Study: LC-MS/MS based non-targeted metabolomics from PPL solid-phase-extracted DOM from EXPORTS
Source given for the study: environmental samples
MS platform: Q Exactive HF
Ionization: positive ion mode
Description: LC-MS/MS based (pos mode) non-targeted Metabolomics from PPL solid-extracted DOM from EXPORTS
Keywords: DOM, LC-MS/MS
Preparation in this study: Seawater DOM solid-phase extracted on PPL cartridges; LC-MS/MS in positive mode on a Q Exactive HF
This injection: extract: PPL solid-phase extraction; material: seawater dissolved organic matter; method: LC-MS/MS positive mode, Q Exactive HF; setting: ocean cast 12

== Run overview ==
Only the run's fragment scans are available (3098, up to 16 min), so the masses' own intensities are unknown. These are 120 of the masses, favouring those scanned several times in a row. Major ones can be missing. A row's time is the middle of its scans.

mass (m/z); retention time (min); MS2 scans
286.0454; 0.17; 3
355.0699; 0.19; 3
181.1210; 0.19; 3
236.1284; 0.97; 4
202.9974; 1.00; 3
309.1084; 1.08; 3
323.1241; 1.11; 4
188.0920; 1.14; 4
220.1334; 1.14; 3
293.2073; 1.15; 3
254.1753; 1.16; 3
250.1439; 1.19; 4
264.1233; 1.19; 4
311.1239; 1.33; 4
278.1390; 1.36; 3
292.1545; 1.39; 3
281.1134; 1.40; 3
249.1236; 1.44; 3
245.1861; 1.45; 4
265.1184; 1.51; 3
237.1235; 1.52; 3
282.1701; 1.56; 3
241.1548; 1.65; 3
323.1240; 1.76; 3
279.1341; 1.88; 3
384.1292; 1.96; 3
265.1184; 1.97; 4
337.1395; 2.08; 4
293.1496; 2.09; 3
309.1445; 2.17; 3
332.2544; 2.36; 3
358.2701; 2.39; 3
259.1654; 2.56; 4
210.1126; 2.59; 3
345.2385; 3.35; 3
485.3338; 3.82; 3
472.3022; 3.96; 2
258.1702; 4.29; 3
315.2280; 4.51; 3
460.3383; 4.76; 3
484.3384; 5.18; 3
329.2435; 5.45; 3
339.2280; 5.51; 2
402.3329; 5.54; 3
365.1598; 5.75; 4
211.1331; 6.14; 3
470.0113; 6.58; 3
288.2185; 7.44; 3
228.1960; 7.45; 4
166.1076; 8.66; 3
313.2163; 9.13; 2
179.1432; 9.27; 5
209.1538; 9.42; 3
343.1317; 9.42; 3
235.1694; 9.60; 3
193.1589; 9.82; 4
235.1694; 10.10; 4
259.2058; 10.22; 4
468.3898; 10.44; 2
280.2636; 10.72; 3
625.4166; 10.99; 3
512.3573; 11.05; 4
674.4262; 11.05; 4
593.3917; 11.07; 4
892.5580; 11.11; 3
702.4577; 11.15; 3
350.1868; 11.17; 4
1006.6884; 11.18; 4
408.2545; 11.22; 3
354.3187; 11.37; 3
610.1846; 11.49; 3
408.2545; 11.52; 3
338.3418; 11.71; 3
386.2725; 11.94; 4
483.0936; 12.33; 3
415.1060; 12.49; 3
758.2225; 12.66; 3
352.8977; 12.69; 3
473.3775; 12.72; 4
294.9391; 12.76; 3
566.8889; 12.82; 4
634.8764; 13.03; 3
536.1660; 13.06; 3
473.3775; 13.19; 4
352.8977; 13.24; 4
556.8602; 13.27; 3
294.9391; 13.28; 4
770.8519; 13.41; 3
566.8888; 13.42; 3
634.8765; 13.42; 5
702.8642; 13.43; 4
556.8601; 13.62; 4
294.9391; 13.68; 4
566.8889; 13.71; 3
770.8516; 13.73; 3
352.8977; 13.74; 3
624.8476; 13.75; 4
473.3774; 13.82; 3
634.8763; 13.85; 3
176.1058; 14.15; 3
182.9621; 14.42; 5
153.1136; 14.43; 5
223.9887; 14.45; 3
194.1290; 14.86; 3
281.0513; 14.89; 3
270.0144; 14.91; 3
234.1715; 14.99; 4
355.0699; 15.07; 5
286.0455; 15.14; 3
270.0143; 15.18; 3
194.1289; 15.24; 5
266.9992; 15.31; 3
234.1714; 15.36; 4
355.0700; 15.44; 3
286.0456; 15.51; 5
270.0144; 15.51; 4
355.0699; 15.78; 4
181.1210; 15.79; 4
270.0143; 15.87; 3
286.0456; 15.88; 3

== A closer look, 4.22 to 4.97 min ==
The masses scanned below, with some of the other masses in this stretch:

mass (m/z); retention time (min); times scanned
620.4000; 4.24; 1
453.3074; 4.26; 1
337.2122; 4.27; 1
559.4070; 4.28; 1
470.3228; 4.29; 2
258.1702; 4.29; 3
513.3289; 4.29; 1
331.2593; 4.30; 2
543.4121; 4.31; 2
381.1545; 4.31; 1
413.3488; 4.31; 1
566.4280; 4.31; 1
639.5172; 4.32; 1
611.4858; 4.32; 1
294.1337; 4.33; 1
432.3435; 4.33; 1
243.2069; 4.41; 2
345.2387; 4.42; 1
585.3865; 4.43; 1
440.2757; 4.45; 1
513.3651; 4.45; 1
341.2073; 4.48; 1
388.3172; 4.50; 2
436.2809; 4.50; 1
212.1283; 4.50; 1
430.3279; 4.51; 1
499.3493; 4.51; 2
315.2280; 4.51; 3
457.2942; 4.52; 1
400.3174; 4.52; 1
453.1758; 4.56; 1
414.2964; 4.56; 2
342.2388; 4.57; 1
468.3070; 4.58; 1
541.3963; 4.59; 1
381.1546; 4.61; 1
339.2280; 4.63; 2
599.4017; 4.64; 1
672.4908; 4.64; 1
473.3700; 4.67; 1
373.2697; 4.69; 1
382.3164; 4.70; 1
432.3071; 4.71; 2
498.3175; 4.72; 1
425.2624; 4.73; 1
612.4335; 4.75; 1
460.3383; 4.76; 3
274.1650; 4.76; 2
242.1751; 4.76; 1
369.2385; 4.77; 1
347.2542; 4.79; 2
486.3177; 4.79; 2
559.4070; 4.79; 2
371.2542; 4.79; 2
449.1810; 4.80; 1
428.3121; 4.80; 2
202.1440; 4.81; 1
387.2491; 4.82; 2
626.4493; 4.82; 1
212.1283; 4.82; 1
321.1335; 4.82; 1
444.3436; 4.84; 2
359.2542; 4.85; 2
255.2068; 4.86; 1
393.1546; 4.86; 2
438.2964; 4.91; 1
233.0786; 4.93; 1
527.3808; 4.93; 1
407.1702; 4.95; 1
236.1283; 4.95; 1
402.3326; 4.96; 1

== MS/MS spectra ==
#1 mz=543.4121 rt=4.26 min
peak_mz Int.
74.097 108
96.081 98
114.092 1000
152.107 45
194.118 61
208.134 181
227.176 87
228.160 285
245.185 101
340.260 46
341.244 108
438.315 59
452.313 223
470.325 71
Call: Fragments with one fitting formula: 114.092 C6H12NO+, 96.081 C6H10N+, 74.097 C4H12N+. Tentative formulas, best first: C28H55N4O6+ 0.13. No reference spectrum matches.

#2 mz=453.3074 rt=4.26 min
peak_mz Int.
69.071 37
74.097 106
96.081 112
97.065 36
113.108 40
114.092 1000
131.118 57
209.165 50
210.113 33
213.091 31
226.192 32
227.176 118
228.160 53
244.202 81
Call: Best ion formula, uncertain: C23H41N4O5+.
Structure candidates for C23H40N4O5 [M+H]+, most likely first:
- 0.11 CC1CC(=O)N(CCCCCC(=O)NCCCCCC(=O)NCCCCCC(N)=O)C1=O (in silico)
- 0.89 not listed

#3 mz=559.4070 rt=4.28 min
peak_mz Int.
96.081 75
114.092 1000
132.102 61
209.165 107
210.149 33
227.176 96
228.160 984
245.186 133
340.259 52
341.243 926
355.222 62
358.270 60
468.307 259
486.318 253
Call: Assigned ions: 245.186 C12H25N2O3+, 228.160 C12H22NO3+, 227.176 C12H23N2O2+, 209.165 C12H21N2O+, 114.092 C6H12NO+, 96.081 C6H10N+. C28H55N4O7+; most likely C28H51N3O7 as [M+NH4]+. No structure assigned.

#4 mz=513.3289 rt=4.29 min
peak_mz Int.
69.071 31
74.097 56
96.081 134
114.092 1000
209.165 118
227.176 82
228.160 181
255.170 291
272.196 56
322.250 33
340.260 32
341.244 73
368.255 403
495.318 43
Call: Best ion formula, uncertain: C25H45N4O7+. Another ion of the same compound would help confirm this.

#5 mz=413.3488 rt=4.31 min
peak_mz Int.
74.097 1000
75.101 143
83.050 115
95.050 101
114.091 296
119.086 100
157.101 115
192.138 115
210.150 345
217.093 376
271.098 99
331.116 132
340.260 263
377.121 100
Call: Fragments with one fitting formula: 119.086 C9H11+, 114.091 C6H12NO+, 95.050 C6H7O+, 83.050 C5H7O+, 74.097 C4H12N+. No confident formula. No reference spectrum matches.

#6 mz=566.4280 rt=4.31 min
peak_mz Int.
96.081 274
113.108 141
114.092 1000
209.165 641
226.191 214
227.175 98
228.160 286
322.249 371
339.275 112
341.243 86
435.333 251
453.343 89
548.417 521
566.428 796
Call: [M+H]+ of C30H55N5O5; best candidate, uncertain: O=C1CCCCCNC(=O)CCCCCNC(=O)CCCCCNC(=O)CCCCCNC(=O)CCCCCN1.
Structure candidates for C30H55N5O5 [M+H]+, most likely first:
- 0.58 O=C1CCCCCNC(=O)CCCCCNC(=O)CCCCCNC(=O)CCCCCNC(=O)CCCCCN1
- 0.42 not listed

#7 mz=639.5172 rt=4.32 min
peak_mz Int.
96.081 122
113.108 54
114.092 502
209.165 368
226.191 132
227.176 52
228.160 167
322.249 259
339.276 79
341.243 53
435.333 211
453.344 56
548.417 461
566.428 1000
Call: Fragments with one fitting formula: 114.092 C6H12NO+, 113.108 C6H13N2+, 96.081 C6H10N+. No confident formula. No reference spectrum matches.

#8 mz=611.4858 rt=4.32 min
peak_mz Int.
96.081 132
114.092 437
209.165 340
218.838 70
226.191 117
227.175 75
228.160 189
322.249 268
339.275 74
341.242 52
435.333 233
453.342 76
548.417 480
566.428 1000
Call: Fragments with one fitting formula: 114.092 C6H12NO+, 96.081 C6H10N+. No confident formula. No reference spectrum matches.

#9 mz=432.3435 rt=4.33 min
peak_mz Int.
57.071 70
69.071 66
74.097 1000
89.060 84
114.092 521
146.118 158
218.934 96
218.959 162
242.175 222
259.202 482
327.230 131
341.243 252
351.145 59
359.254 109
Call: Fragments with one fitting formula: 146.118 C7H16NO2+, 114.092 C6H12NO+, 89.060 C4H9O2+, 74.097 C4H12N+, 57.071 C4H9+. Tentative formulas, best first: C22H46N3O5+ 0.16. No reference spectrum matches.

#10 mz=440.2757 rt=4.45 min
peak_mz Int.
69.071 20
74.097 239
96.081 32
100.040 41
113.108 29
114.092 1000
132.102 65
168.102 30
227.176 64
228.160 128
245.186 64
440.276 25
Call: C22H38N3O6+; most likely C11H17NO3 as [2M+NH4]+. No structure assigned. Another ion of the same compound would help confirm this.

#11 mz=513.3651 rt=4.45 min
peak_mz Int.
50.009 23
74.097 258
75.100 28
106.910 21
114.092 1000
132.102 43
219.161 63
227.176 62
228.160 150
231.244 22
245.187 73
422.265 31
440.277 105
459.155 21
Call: Fragments: 228.160 C12H22NO3+, 114.092 C6H12NO+, 74.097 C4H12N+. C26H49N4O6+; most likely C26H48N4O6 as [M+H]+. No structure assigned. Class: Fatty Acyls.
Structure candidates for C26H48N4O6 [M+H]+, most likely first:
- 0.07 CCCCNC(=O)CCC(=O)NCCCCCC(=O)NCCCCCC(=O)NCCCCCC(=O)O (in silico)
- 0.05 CC(=O)NCCCCCC(=O)NCCCCCC(=O)NCCCCCC(=O)NCCCCCC(=O)O
- 0.88 not listed

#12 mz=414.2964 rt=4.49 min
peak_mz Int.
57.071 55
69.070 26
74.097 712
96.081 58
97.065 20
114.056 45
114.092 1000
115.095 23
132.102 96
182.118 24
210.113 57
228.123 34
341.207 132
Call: C21H40N3O5+; most likely C21H39N3O5 as [M+H]+. No structure assigned.

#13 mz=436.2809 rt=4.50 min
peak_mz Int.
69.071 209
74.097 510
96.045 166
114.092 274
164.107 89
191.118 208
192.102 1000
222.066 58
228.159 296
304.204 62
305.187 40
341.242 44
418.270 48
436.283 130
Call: C23H38N3O5+; most likely C23H37N3O5 as [M+H]+. No structure assigned.

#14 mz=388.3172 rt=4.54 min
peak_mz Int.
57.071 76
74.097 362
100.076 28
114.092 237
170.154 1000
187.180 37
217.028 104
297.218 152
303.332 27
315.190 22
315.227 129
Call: Fragments with one fitting formula: 170.154 C10H20NO+, 114.092 C6H12NO+, 74.097 C4H12N+. Tentative formulas, best first: C20H42N3O4+ 0.10. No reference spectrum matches.

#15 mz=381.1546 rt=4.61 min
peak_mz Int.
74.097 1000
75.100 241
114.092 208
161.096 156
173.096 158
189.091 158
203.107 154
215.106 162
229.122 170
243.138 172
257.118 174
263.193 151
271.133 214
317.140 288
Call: Mass differences fit CH2O2 + H2O to 317.140. Fragment formulas: 317.140 C18H21O5+, 271.133 C17H19O3+, 257.118 C16H17O3+. C19H25O8+; most likely C19H24O8 as [M+H]+. No structure assigned.

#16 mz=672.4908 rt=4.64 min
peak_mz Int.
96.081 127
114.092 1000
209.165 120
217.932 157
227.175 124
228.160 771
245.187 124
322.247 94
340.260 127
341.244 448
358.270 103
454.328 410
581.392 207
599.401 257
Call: Fragments with one fitting formula: 114.092 C6H12NO+, 96.081 C6H10N+. No confident formula. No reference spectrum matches.

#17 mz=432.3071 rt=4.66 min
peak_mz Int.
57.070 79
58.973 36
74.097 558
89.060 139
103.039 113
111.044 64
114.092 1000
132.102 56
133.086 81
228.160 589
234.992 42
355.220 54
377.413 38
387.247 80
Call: Best ion formula, uncertain: C21H42N3O6+.

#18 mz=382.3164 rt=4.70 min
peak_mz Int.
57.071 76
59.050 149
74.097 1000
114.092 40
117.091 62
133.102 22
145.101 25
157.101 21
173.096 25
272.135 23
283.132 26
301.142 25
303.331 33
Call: Fragments with one fitting formula: 117.091 C6H13O2+, 74.097 C4H12N+, 59.050 C3H7O+. No confident formula. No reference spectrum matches.

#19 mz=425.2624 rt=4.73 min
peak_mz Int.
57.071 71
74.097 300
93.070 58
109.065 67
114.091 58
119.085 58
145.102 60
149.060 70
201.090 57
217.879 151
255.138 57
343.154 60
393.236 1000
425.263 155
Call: Fragments with one fitting formula: 145.102 C11H13+, 114.091 C6H12NO+, 109.065 C7H9O+, 93.070 C7H9+, 74.097 C4H12N+. No confident formula. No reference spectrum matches.

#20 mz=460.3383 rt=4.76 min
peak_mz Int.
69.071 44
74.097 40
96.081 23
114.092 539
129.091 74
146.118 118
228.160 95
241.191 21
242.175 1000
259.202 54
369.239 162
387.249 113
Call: Assigned ions: 242.175 C13H24NO3+, 114.092 C6H12NO+. C23H46N3O6+; most likely C23H42N2O6 as [M+NH4]+. No structure assigned.

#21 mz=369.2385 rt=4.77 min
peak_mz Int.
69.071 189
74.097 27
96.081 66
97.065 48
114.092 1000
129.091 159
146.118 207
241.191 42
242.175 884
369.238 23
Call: Best ion formula, uncertain: C19H33N2O5+.

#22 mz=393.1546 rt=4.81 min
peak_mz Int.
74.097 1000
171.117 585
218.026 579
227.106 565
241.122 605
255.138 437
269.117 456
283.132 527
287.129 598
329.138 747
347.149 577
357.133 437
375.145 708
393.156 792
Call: Mass differences fit H2O to 375.145. C20H25O8+; most likely C20H24O8 as [M+H]+. No structure assigned.
Structure candidates for C20H24O8 [M+H]+, most likely first:
- 0.07 CC1=CC(=O)C(O)C2(C)C1CC1OC(=O)C(C)C(CC(=O)O)C13COC(=O)C23
- 0.07 CC1C(=O)OC2CC34C5CC(C(C)(C)C)C36CC(=O)OC6OC4(C(=O)O5)C21O
- 0.06 CC1C(=O)OC2CC34C5CC(C(C)(C)C)C36C(OC(=O)C6O)OC4(C(=O)O5)C21
- 0.04 CC1C(=O)OC2C1C13OC4OC(=O)CC45C(C(C)(C)C)CC(OC1=O)C35C2O
- 0.03 CC1C(C)C23C(OC(=O)C2O)OC24C(=O)OC1C32C(C)C1OC(=O)C(C)C14C
- 0.73 not listed

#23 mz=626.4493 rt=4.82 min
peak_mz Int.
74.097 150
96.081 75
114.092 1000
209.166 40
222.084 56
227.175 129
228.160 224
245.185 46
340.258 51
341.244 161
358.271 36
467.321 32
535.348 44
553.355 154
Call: Fragments with one fitting formula: 114.092 C6H12NO+, 96.081 C6H10N+, 74.097 C4H12N+. No confident formula. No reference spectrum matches.

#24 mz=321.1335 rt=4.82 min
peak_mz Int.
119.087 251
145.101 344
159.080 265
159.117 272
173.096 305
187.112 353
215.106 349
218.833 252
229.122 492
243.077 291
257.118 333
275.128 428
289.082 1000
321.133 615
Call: Mass differences fit CH2O2 to 275.128, CH2O2 + H2O to 257.118, C6H10O5 to 159.080, C6H8O6 to 145.101. C17H21O6+; most likely C17H20O6 as [M+H]+. No structure assigned.

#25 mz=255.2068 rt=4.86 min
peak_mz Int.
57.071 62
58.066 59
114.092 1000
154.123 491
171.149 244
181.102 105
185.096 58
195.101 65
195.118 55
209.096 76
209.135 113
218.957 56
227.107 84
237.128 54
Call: Fragments with one fitting formula: 154.123 C9H16NO+, 114.092 C6H12NO+, 58.066 C3H8N+. Tentative formulas, best first: C14H27N2O2+ 0.23. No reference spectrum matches.

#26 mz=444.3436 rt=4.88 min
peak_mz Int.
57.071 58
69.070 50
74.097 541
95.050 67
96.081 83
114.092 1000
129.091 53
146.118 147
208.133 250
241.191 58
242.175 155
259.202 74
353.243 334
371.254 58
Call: Fragments with one fitting formula: 146.118 C7H16NO2+, 114.092 C6H12NO+, 96.081 C6H10N+, 95.050 C6H7O+, 74.097 C4H12N+. No confident formula. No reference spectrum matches.

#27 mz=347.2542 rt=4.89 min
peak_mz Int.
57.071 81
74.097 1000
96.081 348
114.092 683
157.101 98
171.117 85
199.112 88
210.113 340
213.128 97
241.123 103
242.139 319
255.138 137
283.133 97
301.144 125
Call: Best ion formula, uncertain: C17H35N2O5+. Another ion of the same compound would help confirm this.

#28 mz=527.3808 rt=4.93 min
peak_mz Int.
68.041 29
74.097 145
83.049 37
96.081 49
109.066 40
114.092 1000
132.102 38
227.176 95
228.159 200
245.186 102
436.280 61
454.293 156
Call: C27H51N4O6+; most likely C27H50N4O6 as [M+H]+. No structure assigned. Class: Fatty Acyls. A better scan would help confirm this.

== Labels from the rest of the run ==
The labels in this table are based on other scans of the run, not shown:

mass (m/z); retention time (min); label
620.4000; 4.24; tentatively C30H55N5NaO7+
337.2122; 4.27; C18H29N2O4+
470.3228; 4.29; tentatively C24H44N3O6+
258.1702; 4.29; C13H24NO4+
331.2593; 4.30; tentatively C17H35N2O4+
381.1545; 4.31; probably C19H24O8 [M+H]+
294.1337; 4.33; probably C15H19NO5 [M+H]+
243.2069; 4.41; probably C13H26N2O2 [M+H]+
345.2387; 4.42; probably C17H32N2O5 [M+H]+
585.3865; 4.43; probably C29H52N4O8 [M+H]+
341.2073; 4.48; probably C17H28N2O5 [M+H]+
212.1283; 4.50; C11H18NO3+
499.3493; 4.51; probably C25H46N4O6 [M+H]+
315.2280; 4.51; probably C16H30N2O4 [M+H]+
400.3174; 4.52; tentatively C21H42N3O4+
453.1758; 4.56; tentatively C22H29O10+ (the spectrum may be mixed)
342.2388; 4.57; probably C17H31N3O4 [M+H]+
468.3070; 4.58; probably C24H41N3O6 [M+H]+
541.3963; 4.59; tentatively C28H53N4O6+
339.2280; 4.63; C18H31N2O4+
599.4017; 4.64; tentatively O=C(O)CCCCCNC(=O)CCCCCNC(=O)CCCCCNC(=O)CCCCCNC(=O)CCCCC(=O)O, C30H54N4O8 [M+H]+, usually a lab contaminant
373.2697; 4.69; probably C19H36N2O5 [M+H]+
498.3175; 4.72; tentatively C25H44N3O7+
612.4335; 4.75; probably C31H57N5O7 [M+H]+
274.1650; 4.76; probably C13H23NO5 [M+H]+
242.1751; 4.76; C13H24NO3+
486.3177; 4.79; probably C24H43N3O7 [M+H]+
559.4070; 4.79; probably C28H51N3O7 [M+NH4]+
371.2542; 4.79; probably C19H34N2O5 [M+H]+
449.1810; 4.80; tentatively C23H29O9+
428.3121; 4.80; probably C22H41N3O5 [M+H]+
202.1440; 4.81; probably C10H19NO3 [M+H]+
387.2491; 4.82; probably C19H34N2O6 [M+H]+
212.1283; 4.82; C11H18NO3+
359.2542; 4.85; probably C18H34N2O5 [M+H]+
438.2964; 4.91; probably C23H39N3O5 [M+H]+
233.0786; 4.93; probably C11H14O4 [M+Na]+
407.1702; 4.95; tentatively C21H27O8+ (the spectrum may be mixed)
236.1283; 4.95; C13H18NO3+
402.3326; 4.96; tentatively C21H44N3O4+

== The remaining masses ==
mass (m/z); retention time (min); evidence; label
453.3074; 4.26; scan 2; tentatively C23H41N4O5+
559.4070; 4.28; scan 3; probably C28H51N3O7 [M+NH4]+
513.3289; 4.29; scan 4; tentatively C25H45N4O7+
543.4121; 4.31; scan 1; unassigned
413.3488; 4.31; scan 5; unassigned
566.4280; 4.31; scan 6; tentatively O=C1CCCCCNC(=O)CCCCCNC(=O)CCCCCNC(=O)CCCCCNC(=O)CCCCCN1, C30H55N5O5 [M+H]+, usually a lab contaminant
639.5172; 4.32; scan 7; unassigned
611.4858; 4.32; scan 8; unassigned
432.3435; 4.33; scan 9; unassigned
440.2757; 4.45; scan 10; probably C11H17NO3 [2M+NH4]+
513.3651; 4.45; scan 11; probably C26H48N4O6 [M+H]+
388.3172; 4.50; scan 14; unassigned
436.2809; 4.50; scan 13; probably C23H37N3O5 [M+H]+
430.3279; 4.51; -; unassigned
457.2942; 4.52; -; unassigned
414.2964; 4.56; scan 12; probably C21H39N3O5 [M+H]+
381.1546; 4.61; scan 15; probably C19H24O8 [M+H]+
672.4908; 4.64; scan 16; unassigned
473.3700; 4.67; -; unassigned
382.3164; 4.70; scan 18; unassigned
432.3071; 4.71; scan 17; tentatively C21H42N3O6+
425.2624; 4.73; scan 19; unassigned
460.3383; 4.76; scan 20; probably C23H42N2O6 [M+NH4]+
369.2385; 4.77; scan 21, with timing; probably [M+H-H2O]+ of the molecule that gives 387.2491 (C19H34N2O6)
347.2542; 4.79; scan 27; tentatively C17H35N2O5+
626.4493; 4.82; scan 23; unassigned
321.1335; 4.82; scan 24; probably C17H20O6 [M+H]+
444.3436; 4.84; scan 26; unassigned
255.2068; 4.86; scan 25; unassigned
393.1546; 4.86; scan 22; probably C20H24O8 [M+H]+
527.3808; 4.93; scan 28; probably C27H50N4O6 [M+H]+

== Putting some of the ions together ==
- At 4.82 min, 2 masses probably come from one molecule, C19H34N2O6: 387.2491 [M+H]+ and 369.2385 [M+H-H2O]+.